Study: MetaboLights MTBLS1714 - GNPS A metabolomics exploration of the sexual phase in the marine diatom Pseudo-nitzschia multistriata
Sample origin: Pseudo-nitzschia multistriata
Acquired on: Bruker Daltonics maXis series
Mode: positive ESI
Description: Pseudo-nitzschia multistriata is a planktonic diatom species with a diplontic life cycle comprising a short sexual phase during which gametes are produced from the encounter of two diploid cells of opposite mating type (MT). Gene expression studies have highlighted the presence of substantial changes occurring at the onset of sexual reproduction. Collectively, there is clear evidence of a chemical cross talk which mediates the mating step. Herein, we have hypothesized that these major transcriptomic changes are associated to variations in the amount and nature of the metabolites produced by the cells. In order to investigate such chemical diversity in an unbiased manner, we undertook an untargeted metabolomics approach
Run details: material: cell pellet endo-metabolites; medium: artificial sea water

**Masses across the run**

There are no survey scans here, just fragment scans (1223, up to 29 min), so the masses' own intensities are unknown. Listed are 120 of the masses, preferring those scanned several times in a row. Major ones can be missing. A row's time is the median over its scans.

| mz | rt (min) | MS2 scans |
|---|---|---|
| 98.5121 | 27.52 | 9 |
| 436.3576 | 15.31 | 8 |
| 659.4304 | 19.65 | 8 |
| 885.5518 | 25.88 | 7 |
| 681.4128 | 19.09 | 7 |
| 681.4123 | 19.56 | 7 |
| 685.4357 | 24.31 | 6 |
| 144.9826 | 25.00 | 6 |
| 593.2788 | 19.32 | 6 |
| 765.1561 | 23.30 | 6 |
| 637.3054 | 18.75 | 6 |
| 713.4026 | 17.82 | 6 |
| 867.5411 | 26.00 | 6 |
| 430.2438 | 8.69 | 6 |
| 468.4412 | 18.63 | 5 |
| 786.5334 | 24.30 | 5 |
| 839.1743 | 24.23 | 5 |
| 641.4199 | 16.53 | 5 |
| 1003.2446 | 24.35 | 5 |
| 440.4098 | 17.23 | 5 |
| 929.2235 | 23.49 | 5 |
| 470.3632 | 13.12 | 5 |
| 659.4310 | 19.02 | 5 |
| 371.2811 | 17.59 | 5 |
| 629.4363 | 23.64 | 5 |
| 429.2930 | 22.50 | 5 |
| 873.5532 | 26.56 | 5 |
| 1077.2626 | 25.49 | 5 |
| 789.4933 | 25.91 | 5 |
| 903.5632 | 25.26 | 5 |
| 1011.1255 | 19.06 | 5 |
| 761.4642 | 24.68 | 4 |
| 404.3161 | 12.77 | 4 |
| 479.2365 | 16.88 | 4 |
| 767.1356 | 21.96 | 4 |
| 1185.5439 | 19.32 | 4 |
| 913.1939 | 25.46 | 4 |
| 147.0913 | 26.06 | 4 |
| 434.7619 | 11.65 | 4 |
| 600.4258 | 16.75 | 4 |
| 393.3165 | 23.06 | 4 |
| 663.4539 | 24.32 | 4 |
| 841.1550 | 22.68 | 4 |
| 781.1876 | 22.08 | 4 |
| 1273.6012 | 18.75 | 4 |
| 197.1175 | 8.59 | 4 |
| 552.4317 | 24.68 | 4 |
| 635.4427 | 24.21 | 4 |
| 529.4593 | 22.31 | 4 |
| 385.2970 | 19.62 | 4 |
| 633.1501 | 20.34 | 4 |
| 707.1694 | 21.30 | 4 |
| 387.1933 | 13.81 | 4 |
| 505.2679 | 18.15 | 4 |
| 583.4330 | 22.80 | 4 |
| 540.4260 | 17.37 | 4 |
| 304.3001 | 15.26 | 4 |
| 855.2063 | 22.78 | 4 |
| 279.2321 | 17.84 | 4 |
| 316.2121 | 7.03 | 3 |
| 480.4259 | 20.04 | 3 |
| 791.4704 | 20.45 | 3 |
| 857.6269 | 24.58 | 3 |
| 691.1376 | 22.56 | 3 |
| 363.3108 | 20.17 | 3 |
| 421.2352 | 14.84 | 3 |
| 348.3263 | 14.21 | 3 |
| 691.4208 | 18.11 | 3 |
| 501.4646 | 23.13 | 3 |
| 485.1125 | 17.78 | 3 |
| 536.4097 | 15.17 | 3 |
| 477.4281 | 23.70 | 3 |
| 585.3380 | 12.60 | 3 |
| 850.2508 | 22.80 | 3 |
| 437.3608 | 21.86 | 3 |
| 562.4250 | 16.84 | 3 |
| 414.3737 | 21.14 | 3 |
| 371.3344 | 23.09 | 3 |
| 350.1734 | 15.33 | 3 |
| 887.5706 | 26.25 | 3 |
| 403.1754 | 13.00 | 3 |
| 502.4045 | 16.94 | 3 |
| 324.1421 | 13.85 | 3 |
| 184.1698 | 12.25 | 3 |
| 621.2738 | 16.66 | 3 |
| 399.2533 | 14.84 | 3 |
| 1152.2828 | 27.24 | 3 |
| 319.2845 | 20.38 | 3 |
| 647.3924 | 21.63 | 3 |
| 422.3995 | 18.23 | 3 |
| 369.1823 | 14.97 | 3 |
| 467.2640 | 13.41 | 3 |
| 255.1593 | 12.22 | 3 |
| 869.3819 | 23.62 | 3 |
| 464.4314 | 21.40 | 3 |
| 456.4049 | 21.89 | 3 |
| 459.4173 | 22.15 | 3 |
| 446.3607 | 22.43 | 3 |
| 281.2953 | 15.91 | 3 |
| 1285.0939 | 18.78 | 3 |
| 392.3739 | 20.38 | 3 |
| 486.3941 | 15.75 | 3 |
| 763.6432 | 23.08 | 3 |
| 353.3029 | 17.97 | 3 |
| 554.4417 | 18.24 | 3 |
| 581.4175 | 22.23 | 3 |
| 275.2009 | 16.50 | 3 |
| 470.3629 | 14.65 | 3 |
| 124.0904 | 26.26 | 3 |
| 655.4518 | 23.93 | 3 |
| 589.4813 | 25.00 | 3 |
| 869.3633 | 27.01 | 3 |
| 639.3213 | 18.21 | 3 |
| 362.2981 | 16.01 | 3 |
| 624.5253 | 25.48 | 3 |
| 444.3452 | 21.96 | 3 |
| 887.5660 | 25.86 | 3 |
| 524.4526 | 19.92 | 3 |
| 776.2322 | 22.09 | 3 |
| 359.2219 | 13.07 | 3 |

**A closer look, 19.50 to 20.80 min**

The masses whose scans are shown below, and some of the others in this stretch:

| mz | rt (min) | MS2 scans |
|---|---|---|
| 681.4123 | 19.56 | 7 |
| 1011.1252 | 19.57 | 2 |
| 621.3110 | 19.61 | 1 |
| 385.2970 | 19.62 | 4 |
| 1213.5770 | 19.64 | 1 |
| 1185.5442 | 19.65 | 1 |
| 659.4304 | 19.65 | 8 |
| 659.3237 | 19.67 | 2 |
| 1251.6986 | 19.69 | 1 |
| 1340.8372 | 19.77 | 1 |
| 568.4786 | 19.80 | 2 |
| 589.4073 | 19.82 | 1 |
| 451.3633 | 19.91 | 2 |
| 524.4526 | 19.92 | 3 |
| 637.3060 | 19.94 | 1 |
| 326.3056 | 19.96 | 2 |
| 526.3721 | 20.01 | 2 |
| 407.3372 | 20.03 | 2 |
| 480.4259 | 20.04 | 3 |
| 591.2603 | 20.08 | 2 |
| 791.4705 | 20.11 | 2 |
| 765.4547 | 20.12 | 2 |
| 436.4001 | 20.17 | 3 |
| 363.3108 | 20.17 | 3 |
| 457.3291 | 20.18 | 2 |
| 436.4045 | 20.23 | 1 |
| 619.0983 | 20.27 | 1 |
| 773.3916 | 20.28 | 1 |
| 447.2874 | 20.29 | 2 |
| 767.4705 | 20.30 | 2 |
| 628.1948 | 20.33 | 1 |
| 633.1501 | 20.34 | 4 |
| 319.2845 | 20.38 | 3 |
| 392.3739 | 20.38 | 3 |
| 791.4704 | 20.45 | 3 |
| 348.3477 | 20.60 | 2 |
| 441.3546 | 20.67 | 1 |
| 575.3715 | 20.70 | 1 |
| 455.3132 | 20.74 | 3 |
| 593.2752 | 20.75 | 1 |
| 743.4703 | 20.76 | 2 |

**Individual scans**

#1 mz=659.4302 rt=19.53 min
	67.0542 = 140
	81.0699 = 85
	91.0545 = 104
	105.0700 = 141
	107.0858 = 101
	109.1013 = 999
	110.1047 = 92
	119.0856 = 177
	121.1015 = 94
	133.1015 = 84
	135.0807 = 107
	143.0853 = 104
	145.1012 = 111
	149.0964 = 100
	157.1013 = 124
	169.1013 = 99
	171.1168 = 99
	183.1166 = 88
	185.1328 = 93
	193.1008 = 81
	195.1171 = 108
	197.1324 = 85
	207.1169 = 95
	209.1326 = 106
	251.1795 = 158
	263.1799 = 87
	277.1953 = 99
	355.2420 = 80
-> C42H58O6, seen as [M+H]+. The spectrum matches Fucoxanthin, CC(=O)OC1CC(C)(C)C(=C=CC(C)=CC=CC(C)=CC=CC=C(C)C=CC=C(C)C(=O)CC23OC2(C)CC(O)CC3(C)C)C(C)(O)C1 (MSI level 2). Regioisomers cannot be ruled out by MS2.
Annotated peaks: 67.0542 = C5H7+ | 81.0699 = C6H9+ | 105.0700 = C8H9+ | 107.0858 = C8H11+ | 109.1013 = C8H13+ | 119.0856 = C9H11+ | 121.1015 = C9H13+ | 133.1015 = C10H13+ | 135.0807 = C9H11O+ | 143.0853 = C11H11+ | 145.1012 = C11H13+ | 149.0964 = C10H13O+ | 157.1013 = C12H13+ | 169.1013 = C13H13+ | 171.1168 = C13H15+ | 183.1166 = C14H15+ | 185.1328 = C14H17+ | 195.1171 = C15H15+ | 197.1324 = C15H17+ | 207.1169 = C16H15+ | 209.1326 = C16H17+ | 251.1795 = C19H23+ | 263.1799 = C20H23+ | 277.1953 = C21H25+ | 355.2420 = C27H31+

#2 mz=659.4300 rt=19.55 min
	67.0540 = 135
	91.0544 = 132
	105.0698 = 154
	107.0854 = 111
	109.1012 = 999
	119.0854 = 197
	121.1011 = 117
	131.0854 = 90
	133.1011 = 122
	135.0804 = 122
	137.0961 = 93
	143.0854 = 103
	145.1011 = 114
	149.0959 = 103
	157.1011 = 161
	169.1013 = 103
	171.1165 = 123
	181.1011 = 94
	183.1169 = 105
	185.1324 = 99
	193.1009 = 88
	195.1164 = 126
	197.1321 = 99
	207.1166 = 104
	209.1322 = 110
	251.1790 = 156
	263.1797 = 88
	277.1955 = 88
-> C42H58O6, seen as [M+H]+. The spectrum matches Fucoxanthin, CC1(C)CC(OC(C)=O)CC(C)(O)C1=C=CC(C)=CC=CC(C)=CC=CC=C(C)C=CC=C(C)C(=O)CC12OC1(C)CC(O)CC2(C)C (MSI level 2).
Annotated peaks: 67.0540 = C5H7+ | 105.0698 = C8H9+ | 107.0854 = C8H11+ | 109.1012 = C8H13+ | 119.0854 = C9H11+ | 121.1011 = C9H13+ | 131.0854 = C10H11+ | 133.1011 = C10H13+ | 135.0804 = C9H11O+ | 137.0961 = C9H13O+ | 143.0854 = C11H11+ | 145.1011 = C11H13+ | 149.0959 = C10H13O+ | 157.1011 = C12H13+ | 169.1013 = C13H13+ | 171.1165 = C13H15+ | 183.1169 = C14H15+ | 185.1324 = C14H17+ | 195.1164 = C15H15+ | 197.1321 = C15H17+ | 207.1166 = C16H15+ | 209.1322 = C16H17+ | 251.1790 = C19H23+ | 263.1797 = C20H23+ | 277.1955 = C21H25+

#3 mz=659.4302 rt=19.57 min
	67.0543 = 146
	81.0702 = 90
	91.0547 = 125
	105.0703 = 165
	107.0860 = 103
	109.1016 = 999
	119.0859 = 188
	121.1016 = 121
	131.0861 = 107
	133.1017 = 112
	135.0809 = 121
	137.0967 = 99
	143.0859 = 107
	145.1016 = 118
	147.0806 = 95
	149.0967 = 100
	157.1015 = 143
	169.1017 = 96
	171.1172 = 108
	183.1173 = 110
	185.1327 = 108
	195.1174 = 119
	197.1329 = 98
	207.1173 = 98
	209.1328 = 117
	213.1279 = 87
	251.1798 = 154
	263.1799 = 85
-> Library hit: Fucoxanthin; C42H58O6; [M+H]+; CC(=O)OC1CC(C)(C)C(=C=CC(C)=CC=CC(C)=CC=CC=C(C)C=CC=C(C)C(=O)CC23OC2(C)CC(O)CC3(C)C)C(C)(O)C1.
Annotated peaks: 67.0543 = C5H7+ | 81.0702 = C6H9+ | 105.0703 = C8H9+ | 107.0860 = C8H11+ | 109.1016 = C8H13+ | 119.0859 = C9H11+ | 121.1016 = C9H13+ | 131.0861 = C10H11+ | 133.1017 = C10H13+ | 135.0809 = C9H11O+ | 137.0967 = C9H13O+ | 143.0859 = C11H11+ | 145.1016 = C11H13+ | 147.0806 = C10H11O+ | 149.0967 = C10H13O+ | 157.1015 = C12H13+ | 169.1017 = C13H13+ | 171.1172 = C13H15+ | 183.1173 = C14H15+ | 185.1327 = C14H17+ | 195.1174 = C15H15+ | 197.1329 = C15H17+ | 207.1173 = C16H15+ | 209.1328 = C16H17+ | 213.1279 = C15H17O+ | 251.1798 = C19H23+ | 263.1799 = C20H23+

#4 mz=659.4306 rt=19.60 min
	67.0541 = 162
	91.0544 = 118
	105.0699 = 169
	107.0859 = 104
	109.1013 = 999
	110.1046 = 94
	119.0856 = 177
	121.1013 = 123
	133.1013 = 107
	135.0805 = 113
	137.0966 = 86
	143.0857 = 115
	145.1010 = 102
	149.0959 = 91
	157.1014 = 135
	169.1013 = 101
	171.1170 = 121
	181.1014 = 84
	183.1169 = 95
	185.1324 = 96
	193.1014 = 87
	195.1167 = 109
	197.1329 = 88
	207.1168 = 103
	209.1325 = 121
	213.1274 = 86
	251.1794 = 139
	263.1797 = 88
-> Fucoxanthin, C42H58O6, [M+H]+, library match (level 2). SMILES CC(=O)OC1CC(C)(C)C(=C=CC(C)=CC=CC(C)=CC=CC=C(C)C=CC=C(C)C(=O)CC23OC2(C)CC(O)CC3(C)C)C(C)(O)C1.
Annotated peaks: 67.0541 = C5H7+ | 105.0699 = C8H9+ | 107.0859 = C8H11+ | 109.1013 = C8H13+ | 119.0856 = C9H11+ | 121.1013 = C9H13+ | 133.1013 = C10H13+ | 135.0805 = C9H11O+ | 137.0966 = C9H13O+ | 143.0857 = C11H11+ | 145.1010 = C11H13+ | 149.0959 = C10H13O+ | 157.1014 = C12H13+ | 169.1013 = C13H13+ | 171.1170 = C13H15+ | 183.1169 = C14H15+ | 185.1324 = C14H17+ | 195.1167 = C15H15+ | 197.1329 = C15H17+ | 207.1168 = C16H15+ | 209.1325 = C16H17+ | 213.1274 = C15H17O+ | 251.1794 = C19H23+ | 263.1797 = C20H23+

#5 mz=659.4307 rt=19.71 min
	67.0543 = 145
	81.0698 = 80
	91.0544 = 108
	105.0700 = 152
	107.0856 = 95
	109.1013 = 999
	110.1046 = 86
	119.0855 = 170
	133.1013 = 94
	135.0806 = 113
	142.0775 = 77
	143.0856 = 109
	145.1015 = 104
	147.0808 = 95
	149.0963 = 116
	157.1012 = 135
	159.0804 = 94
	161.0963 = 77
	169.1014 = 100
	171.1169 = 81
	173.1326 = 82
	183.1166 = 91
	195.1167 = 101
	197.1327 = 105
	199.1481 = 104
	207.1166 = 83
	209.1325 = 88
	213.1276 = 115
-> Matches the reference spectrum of Fucoxanthin. Formula C42H58O6, ion [M+H]+, structure CC(=O)OC1CC(C)(C)C(=C=CC(C)=CC=CC(C)=CC=CC=C(C)C=CC=C(C)C(=O)CC23OC2(C)CC(O)CC3(C)C)C(C)(O)C1.
Annotated peaks: 67.0543 = C5H7+ | 81.0698 = C6H9+ | 91.0544 = C7H7+ | 105.0700 = C8H9+ | 107.0856 = C8H11+ | 109.1013 = C8H13+ | 119.0855 = C9H11+ | 133.1013 = C10H13+ | 135.0806 = C9H11O+ | 143.0856 = C11H11+ | 145.1015 = C11H13+ | 147.0808 = C10H11O+ | 149.0963 = C10H13O+ | 157.1012 = C12H13+ | 159.0804 = C11H11O+ | 161.0963 = C11H13O+ | 169.1014 = C13H13+ | 171.1169 = C13H15+ | 173.1326 = C13H17+ | 183.1166 = C14H15+ | 195.1167 = C15H15+ | 197.1327 = C15H17+ | 199.1481 = C15H19+ | 207.1166 = C16H15+ | 209.1325 = C16H17+ | 213.1276 = C15H17O+

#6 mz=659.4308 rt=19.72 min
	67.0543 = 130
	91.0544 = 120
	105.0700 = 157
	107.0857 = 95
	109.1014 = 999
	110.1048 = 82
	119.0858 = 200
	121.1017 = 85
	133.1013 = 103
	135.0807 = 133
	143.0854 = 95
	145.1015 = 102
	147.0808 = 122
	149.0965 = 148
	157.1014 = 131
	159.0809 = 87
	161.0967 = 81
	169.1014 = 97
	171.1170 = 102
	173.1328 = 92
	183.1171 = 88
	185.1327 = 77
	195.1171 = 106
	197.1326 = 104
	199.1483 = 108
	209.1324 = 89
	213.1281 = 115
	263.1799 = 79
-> Fucoxanthin, C42H58O6, [M+H]+, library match (level 2). SMILES CC(=O)OC1CC(C)(C)C(=C=CC(C)=CC=CC(C)=CC=CC=C(C)C=CC=C(C)C(=O)CC23OC2(C)CC(O)CC3(C)C)C(C)(O)C1.
Annotated peaks: 67.0543 = C5H7+ | 91.0544 = C7H7+ | 105.0700 = C8H9+ | 107.0857 = C8H11+ | 109.1014 = C8H13+ | 119.0858 = C9H11+ | 121.1017 = C9H13+ | 133.1013 = C10H13+ | 135.0807 = C9H11O+ | 143.0854 = C11H11+ | 145.1015 = C11H13+ | 147.0808 = C10H11O+ | 149.0965 = C10H13O+ | 157.1014 = C12H13+ | 159.0809 = C11H11O+ | 161.0967 = C11H13O+ | 169.1014 = C13H13+ | 171.1170 = C13H15+ | 173.1328 = C13H17+ | 183.1171 = C14H15+ | 185.1327 = C14H17+ | 195.1171 = C15H15+ | 197.1326 = C15H17+ | 199.1483 = C15H19+ | 209.1324 = C16H17+ | 213.1281 = C15H17O+

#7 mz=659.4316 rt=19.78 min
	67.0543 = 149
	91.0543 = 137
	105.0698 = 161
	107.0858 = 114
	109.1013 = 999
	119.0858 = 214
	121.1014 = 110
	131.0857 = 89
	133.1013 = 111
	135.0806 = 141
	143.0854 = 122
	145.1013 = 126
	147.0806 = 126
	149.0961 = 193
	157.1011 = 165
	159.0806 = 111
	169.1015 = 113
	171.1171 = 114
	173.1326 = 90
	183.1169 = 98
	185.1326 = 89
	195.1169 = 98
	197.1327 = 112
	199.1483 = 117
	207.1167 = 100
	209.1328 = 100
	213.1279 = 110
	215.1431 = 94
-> [M+H]+ of Fucoxanthin (C42H58O6); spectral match. CC(=O)OC1CC(C)(C)C(=C=CC(C)=CC=CC(C)=CC=CC=C(C)C=CC=C(C)C(=O)CC23OC2(C)CC(O)CC3(C)C)C(C)(O)C1.
Annotated peaks: 67.0543 = C5H7+ | 91.0543 = C7H7+ | 105.0698 = C8H9+ | 107.0858 = C8H11+ | 109.1013 = C8H13+ | 119.0858 = C9H11+ | 121.1014 = C9H13+ | 131.0857 = C10H11+ | 133.1013 = C10H13+ | 135.0806 = C9H11O+ | 143.0854 = C11H11+ | 145.1013 = C11H13+ | 147.0806 = C10H11O+ | 149.0961 = C10H13O+ | 157.1011 = C12H13+ | 159.0806 = C11H11O+ | 169.1015 = C13H13+ | 171.1171 = C13H15+ | 173.1326 = C13H17+ | 183.1169 = C14H15+ | 185.1326 = C14H17+ | 195.1169 = C15H15+ | 197.1327 = C15H17+ | 199.1483 = C15H19+ | 207.1167 = C16H15+ | 209.1328 = C16H17+ | 213.1279 = C15H17O+ | 215.1431 = C15H19O+

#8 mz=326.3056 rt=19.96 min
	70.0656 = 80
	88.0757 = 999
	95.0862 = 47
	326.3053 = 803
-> Ion formula C20H40NO2+; adduct and structure open. Estimated probability 1.00.
Annotated peaks: 70.0656 = C4H8N+ | 88.0757 = C4H10NO+ | 95.0862 = C7H11+ | 326.3053 = precursor

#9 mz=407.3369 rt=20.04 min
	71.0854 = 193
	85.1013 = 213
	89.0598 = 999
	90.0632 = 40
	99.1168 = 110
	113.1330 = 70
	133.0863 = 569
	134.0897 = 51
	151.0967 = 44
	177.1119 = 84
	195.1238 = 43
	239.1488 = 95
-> Neutral formula C22H46O6 ([M+H]+); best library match Laureth-5, SMILES CCCCCCCCCCCCOCCOCCOCCOCCOCCO. Chain isomers are possible.
Annotated peaks: 71.0854 = C5H11+ | 85.1013 = C6H13+ | 99.1168 = C7H15+ | 113.1330 = C8H17+ | 151.0967 = C6H15O4+ | 195.1238 = C8H19O5+ | 239.1488 = C10H23O6+

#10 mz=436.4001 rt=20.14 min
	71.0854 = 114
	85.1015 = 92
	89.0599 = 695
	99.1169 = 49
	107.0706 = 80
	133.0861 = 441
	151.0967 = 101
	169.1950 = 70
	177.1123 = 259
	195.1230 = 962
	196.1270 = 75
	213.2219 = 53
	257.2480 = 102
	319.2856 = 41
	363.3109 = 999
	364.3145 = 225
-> Likely formula C24H50O5 ([M+NH4]+, ion C24H54NO5+). Estimated probability 0.98.
Annotated peaks: 71.0854 = C5H11+ | 85.1015 = C6H13+ | 99.1169 = C7H15+ | 107.0706 = C4H11O3+ | 151.0967 = C6H15O4+ | 169.1950 = C12H25+ | 195.1230 = C8H19O5+ | 213.2219 = C14H29O+ | 319.2856 = C18H39O4+ | 363.3109 = C20H43O5+

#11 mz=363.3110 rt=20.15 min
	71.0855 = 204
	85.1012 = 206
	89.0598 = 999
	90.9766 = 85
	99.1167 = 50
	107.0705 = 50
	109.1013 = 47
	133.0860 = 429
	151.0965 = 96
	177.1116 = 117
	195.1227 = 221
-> Ion formula C20H43O5+; adduct and structure open. Estimated probability 1.00. Likely class: Organooxygen compounds.
Annotated peaks: 71.0855 = C5H11+ | 85.1012 = C6H13+ | 99.1167 = C7H15+ | 107.0705 = C4H11O3+ | 109.1013 = C8H13+ | 151.0965 = C6H15O4+ | 195.1227 = C8H19O5+

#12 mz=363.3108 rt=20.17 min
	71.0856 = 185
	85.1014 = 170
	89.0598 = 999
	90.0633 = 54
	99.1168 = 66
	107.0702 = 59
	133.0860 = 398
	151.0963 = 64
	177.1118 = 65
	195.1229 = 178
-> Ion formula C20H43O5+; adduct and structure open. Estimated probability 1.00.
Annotated peaks: 71.0856 = C5H11+ | 85.1014 = C6H13+ | 99.1168 = C7H15+ | 107.0702 = C4H11O3+ | 151.0963 = C6H15O4+ | 195.1229 = C8H19O5+

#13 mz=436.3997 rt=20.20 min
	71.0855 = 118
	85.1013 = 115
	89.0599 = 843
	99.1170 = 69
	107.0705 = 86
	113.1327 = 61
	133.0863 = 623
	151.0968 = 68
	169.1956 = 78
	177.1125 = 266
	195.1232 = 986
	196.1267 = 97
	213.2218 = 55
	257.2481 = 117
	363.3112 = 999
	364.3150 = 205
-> Likely formula C24H50O5 ([M+NH4]+, ion C24H54NO5+). Estimated probability 0.98.
Annotated peaks: 71.0855 = C5H11+ | 85.1013 = C6H13+ | 99.1170 = C7H15+ | 107.0705 = C4H11O3+ | 113.1327 = C8H17+ | 151.0968 = C6H15O4+ | 169.1956 = C12H25+ | 195.1232 = C8H19O5+ | 213.2218 = C14H29O+ | 363.3112 = C20H43O5+

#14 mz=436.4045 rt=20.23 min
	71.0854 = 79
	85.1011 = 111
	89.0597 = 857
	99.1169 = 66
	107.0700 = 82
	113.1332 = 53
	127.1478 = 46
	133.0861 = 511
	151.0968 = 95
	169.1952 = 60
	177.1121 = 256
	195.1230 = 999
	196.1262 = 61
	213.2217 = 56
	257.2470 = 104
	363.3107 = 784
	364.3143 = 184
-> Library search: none. Formula: undetermined. Fragments with one fitting formula: 169.1952 C12H25+, 151.0968 C6H15O4+, 133.0861 C6H13O3+, 113.1332 C8H17+, 107.0700 C4H11O3+, 99.1169 C7H15+, 89.0597 C4H9O2+, 85.1011 C6H13+, 71.0854 C5H11+. Possible markers: 133.0861 (polyethylene glycol unit), 89.0597 (polyethylene glycol unit).

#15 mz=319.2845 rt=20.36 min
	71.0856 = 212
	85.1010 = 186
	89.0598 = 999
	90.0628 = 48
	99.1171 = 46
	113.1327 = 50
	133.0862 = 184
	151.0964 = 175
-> C18H38O4, seen as [M+H]+. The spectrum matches Triethylene Glycol Monododecyl Ether, O(CCOCCO)CCOCCCCCCCCCCCC (MSI level 2). Chain isomers are possible.
Annotated peaks: 71.0856 = C5H11+ | 85.1010 = C6H13+ | 99.1171 = C7H15+ | 151.0964 = C6H15O4+

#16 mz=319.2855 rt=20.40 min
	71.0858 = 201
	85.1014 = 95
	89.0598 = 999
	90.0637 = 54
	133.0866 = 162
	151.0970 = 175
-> Putatively Triethylene Glycol Monododecyl Ether (C18H38O4, [M+H]+): C(COCCCCCCCCCCCC)OCCOCCO Chain isomers are possible.
Annotated peaks: 71.0858 = C5H11+ | 85.1014 = C6H13+ | 151.0970 = C6H15O4+

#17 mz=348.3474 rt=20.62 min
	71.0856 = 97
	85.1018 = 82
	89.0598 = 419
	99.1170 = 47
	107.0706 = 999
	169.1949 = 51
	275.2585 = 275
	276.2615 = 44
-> Likely formula C20H42O3 ([M+NH4]+, ion C20H46NO3+). Estimated probability 0.90.
Annotated peaks: 71.0856 = C5H11+ | 85.1018 = C6H13+ | 99.1170 = C7H15+ | 107.0706 = C4H11O3+ | 169.1949 = C12H25+ | 275.2585 = C16H35O3+

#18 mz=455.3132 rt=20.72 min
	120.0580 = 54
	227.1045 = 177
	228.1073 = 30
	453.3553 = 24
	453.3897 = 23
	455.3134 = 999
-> Tentative composition C27H44NaO4+. Estimated probability 0.59.
Annotated peaks: 120.0580 = C8H8O+• | 227.1045 = C13H16NaO2+ | 455.3134 = precursor

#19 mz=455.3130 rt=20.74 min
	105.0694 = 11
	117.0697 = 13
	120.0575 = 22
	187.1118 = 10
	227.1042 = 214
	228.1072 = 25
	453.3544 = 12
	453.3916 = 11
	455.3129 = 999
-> Tentative composition C27H44NaO4+. Estimated probability 0.59.
Annotated peaks: 105.0694 = C8H9+ | 117.0697 = C9H9+ | 120.0575 = C8H8O+• | 187.1118 = C13H15O+ | 227.1042 = C13H16NaO2+ | 455.3129 = precursor

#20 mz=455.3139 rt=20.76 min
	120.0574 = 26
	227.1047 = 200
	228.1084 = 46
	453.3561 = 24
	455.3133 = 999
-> Tentative composition C27H44NaO4+. Estimated probability 0.59.
Annotated peaks: 120.0574 = C8H8O+• | 227.1047 = C13H16NaO2+ | 455.3133 = precursor

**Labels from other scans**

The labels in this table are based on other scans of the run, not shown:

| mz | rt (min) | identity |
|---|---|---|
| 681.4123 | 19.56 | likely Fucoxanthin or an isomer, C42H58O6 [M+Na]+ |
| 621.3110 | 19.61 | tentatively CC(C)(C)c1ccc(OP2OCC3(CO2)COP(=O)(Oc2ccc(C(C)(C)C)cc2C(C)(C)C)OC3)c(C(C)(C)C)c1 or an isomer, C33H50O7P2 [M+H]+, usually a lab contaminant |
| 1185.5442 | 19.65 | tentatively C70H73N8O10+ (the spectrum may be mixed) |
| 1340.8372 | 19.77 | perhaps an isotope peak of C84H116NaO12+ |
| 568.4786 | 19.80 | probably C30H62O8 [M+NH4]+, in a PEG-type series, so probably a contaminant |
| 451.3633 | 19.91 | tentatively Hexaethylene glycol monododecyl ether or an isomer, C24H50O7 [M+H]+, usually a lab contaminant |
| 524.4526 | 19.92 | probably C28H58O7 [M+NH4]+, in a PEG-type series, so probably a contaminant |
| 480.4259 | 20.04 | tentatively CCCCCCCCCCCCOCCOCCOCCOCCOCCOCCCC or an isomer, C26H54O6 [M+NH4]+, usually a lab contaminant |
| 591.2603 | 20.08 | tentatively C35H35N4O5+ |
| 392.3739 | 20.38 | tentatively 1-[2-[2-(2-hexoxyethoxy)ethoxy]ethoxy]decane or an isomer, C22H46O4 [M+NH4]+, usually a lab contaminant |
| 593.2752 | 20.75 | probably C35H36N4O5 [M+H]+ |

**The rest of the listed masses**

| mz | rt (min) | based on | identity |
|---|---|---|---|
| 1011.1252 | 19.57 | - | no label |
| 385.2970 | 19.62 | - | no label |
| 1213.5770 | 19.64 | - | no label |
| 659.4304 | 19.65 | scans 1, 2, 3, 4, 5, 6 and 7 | putatively Fucoxanthin, C42H58O6 [M+H]+ |
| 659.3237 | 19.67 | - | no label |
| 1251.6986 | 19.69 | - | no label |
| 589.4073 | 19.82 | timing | probably [M+K]+ of the molecule that gives 568.4786 (C30H62O8), in a PEG-type series, so probably a contaminant |
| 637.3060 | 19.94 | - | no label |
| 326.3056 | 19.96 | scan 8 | C20H40NO2+ |
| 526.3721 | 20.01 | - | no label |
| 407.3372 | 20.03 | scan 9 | putatively Laureth-5 or an isomer, C22H46O6 [M+H]+, usually a lab contaminant |
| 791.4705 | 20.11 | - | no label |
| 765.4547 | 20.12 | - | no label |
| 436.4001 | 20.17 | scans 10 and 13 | probably C24H50O5 [M+NH4]+, in a PEG-type series, so probably a contaminant |
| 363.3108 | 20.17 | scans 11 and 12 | C20H43O5+ |
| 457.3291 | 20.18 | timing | probably [M+K]+ of the molecule that gives 436.4001 (C24H50O5), in a PEG-type series, so probably a contaminant |
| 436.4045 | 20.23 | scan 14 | no label |
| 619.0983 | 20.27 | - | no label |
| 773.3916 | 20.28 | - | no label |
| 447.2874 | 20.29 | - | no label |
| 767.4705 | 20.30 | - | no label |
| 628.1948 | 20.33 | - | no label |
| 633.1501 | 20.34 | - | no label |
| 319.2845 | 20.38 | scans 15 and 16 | putatively Triethylene Glycol Monododecyl Ether or an isomer, C18H38O4 [M+H]+, usually a lab contaminant |
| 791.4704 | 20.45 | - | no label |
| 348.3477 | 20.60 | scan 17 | probably C20H42O3 [M+NH4]+, in a PEG-type series, so probably a contaminant |
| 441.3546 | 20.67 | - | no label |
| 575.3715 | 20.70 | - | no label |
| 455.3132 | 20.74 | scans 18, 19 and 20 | tentatively C27H44NaO4+ |
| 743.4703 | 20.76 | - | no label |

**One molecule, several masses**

- At 19.80 min, 2 masses probably come from one molecule, C30H62O8, in a PEG-type series, so probably a contaminant: 568.4786 [M+NH4]+ and 589.4073 [M+K]+.
- At 20.17 min, 2 masses probably come from one molecule, C24H50O5, in a PEG-type series, so probably a contaminant: 436.4001 [M+NH4]+ and 457.3291 [M+K]+.